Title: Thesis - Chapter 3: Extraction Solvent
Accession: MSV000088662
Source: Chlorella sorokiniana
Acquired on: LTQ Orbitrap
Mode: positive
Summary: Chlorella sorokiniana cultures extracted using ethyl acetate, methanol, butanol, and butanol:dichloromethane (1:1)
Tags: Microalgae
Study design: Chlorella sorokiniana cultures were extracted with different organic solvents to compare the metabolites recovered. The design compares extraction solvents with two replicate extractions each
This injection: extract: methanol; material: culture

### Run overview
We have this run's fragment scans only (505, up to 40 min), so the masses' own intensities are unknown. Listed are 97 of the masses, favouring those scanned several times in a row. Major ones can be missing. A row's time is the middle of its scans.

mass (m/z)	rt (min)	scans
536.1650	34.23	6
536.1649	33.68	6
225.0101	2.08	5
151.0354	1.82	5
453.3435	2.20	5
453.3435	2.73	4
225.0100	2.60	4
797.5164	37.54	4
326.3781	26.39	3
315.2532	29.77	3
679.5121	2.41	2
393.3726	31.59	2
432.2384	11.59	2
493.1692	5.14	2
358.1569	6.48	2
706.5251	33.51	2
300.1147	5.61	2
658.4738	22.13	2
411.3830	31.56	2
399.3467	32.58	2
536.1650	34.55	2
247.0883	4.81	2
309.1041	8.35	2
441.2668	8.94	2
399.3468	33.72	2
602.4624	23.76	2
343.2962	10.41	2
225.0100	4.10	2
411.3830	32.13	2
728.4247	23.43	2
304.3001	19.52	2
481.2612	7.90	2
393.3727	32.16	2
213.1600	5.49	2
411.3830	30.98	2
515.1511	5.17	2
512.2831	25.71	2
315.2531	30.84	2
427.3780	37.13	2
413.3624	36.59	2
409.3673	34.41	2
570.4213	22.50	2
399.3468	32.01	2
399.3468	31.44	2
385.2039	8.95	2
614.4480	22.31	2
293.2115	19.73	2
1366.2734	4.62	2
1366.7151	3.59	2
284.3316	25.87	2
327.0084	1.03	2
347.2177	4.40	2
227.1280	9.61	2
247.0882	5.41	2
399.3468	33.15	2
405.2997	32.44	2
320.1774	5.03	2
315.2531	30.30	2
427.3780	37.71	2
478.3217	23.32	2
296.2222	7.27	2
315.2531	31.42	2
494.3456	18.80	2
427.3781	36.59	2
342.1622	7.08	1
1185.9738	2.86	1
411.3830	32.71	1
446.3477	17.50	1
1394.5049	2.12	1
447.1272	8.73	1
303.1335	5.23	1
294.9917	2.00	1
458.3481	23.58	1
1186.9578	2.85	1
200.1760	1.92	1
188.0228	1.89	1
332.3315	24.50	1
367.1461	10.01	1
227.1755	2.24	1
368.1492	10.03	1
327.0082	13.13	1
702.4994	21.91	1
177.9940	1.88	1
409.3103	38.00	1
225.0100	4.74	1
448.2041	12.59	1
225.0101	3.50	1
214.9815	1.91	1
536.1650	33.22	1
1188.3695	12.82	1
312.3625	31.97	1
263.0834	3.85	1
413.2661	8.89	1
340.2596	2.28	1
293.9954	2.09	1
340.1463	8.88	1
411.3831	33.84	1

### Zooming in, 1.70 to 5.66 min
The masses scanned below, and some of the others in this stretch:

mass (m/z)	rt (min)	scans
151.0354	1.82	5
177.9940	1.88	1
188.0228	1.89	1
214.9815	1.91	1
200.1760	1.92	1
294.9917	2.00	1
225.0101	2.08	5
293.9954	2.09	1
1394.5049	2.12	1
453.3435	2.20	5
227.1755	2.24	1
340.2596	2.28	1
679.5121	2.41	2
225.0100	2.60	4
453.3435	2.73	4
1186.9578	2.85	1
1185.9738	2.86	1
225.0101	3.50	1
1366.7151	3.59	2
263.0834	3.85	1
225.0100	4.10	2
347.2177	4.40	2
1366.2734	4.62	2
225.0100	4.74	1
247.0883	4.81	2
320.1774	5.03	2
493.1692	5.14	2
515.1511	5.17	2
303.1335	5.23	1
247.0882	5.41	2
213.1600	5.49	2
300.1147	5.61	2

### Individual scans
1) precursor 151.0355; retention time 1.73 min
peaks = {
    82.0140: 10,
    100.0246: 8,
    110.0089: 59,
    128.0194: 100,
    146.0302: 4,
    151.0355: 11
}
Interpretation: Probably not a sample metabolite as such: magnesium adduct ion, MgC5H7N2O2+.

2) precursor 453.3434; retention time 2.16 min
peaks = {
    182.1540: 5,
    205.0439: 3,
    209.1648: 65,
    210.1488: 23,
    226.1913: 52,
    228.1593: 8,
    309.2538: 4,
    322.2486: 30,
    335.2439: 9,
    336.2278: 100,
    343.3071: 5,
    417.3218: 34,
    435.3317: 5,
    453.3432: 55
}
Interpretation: Assigned product ions: 336.2278 C18H30N3O3+, 209.1648 C12H21N2O+. Ion formula probably C24H45N4O4+.

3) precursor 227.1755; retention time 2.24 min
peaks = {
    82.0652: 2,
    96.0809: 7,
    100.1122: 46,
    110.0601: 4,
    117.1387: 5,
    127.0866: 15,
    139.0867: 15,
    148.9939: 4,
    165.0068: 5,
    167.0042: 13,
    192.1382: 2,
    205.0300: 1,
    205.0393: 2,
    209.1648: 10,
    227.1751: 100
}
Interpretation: Peaks explained: 127.0866 C6H11N2O+, 100.1122 C6H14N+. Ion formula C12H23N2O2+; adduct and structure open.

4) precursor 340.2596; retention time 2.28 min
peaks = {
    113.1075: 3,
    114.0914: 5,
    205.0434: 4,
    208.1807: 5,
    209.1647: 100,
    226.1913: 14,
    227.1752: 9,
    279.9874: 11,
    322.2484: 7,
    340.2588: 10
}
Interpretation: Tentatively O=C1CCCCCNC(=O)CCCCCNC(=O)CCCCCN1 (C18H33N3O3, [M+H]+).
Possible structures for C18H33N3O3 [M+H]+ (probability):
- O=C1CCCCCNC(=O)CCCCCNC(=O)CCCCCN1: 61%
- none of these: 39%

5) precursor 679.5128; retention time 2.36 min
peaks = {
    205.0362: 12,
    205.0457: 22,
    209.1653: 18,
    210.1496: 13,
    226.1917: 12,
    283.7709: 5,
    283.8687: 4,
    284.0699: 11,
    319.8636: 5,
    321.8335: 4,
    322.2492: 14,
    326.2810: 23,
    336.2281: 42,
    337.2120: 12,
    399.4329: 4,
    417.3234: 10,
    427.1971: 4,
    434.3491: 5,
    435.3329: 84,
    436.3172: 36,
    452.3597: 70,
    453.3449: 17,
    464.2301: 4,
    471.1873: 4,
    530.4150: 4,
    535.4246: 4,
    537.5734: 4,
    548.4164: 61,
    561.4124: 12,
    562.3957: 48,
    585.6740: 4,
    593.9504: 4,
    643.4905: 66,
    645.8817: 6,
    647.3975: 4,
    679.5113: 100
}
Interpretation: Ion formula probably C36H67N6O6+.
Possible structures for C36H66N6O6 [M+H]+ (probability):
- O=C1CCCCC(=O)NCCCCCCNC(=O)CCCCC(=O)NCCCCCCNC(=O)CCCCC(=O)NCCCCCCN1: 17%
- O=C1CCCCCNC(=O)CCCCCNC(=O)CCCCCNC(=O)CCCCCNC(=O)CCCCCNC(=O)CCCCCN1: 14%
- none of these: 69%

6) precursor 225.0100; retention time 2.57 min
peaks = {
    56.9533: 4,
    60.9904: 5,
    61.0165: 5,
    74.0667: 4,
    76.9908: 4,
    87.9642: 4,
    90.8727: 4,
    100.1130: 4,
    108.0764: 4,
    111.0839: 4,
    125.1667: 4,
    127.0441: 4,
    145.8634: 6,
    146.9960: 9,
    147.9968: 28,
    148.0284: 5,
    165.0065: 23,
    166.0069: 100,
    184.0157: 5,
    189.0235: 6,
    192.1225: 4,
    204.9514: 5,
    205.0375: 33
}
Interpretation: Ion formula probably C7H10KN2O2S+. This scan alone may not settle the call. Much of the strong signal is not assigned to this ion.

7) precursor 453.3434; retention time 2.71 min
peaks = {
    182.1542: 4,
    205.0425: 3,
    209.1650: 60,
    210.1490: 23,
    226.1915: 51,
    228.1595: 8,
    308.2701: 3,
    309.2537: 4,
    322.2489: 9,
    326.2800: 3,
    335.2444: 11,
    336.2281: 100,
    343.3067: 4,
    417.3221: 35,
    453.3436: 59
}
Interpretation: Fragments: 336.2281 C18H30N3O3+, 226.1915 C12H24N3O+, 209.1650 C12H21N2O+. Ion formula probably C24H45N4O4+.

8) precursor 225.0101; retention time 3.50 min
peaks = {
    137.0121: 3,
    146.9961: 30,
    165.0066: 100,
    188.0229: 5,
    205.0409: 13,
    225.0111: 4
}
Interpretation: Ion formula probably C7H10KN2O2S+. This spectrum alone may not be enough to confirm it.

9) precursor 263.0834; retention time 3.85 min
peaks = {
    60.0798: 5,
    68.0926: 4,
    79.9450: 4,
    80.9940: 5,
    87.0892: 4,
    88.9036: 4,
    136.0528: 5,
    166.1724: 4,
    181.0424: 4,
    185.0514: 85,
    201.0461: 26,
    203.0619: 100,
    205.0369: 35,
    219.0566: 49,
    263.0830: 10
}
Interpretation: Precursor loses C2H4O2 to 203.0619. Ranked ion formulas (unconfirmed): C14H16O3P+, score 0.37. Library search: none.

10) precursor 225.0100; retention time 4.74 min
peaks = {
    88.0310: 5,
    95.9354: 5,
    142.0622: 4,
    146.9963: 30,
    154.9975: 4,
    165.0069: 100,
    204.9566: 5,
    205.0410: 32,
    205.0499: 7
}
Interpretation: Ion formula probably C7H10KN2O2S+. This scan alone may not settle the call.

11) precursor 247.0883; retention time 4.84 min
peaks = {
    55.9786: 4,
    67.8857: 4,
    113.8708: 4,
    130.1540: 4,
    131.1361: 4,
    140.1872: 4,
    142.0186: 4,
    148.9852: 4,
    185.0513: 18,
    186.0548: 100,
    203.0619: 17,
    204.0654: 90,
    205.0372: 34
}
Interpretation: Probably not a sample metabolite as such: calcium adduct ion, CaC12H17NO2+.

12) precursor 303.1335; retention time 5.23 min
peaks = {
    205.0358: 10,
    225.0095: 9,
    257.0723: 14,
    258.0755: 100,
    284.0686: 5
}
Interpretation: Precursor loses C2H7N to 258.0755. Ranked ion formulas (unconfirmed): C16H19N2O4+, score 0.30. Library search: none.

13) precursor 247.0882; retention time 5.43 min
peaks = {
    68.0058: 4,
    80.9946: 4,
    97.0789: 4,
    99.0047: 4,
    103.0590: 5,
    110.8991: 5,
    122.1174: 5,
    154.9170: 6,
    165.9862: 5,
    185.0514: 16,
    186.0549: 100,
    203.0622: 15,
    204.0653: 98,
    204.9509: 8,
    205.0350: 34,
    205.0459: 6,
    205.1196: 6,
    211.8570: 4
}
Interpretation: Probably not a sample metabolite as such: calcium adduct ion, CaC12H17NO2+.

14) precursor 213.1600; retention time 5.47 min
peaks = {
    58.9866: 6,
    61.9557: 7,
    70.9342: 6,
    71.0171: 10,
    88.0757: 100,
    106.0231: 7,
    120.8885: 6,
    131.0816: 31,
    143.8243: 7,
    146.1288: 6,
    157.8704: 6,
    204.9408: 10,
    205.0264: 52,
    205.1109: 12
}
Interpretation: Fragments with one fitting formula: 146.1288 C6H16N3O+, 131.0816 C5H11N2O2+, 88.0757 C4H10NO+. No confident formula. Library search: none.

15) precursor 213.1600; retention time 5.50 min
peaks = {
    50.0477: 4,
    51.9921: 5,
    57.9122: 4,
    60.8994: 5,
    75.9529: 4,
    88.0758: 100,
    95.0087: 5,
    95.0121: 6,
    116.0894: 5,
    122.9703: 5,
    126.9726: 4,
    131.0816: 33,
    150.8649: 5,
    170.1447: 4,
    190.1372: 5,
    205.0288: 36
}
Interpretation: Fragments with one fitting formula: 131.0816 C5H11N2O2+, 88.0758 C4H10NO+. No confident formula. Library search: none.

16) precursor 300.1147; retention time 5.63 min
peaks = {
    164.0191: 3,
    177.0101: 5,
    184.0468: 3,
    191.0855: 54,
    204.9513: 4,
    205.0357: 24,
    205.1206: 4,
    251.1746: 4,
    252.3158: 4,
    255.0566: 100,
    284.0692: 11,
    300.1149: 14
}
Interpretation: Precursor loses C2H7N to 255.0566. Ranked ion formulas (unconfirmed): C18H19ClNO+, score 0.74. The first would be C18H18ClNO as [M+H]+. Assuming C18H19ClNO+: assigned ions: 255.0566 C16H12ClO+, 191.0855 C15H11+, 177.0101 C10H6ClO+. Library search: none.

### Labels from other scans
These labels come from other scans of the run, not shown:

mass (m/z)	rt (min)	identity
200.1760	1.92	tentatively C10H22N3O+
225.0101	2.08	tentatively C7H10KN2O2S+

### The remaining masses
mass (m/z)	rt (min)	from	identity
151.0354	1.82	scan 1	probably a magnesium adduct ion
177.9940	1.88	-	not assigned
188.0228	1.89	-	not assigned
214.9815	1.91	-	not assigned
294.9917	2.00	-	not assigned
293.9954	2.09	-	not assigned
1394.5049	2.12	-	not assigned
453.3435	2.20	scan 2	tentatively C24H45N4O4+
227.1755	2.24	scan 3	C12H23N2O2+
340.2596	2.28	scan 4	tentatively O=C1CCCCCNC(=O)CCCCCNC(=O)CCCCCN1, C18H33N3O3 [M+H]+, usually a lab contaminant
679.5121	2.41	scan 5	tentatively C36H67N6O6+
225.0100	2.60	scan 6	tentatively C7H10KN2O2S+ (the spectrum may be mixed)
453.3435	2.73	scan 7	tentatively C24H45N4O4+
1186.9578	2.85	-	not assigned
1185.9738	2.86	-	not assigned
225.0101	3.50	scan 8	tentatively C7H10KN2O2S+
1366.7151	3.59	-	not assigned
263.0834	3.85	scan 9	not assigned
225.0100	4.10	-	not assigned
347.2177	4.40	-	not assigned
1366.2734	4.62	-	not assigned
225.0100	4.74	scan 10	tentatively C7H10KN2O2S+
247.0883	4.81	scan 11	probably a calcium adduct ion
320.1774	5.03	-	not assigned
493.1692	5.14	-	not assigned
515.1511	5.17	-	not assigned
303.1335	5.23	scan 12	not assigned
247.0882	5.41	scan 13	probably a calcium adduct ion
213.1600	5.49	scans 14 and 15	not assigned
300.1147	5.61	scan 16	not assigned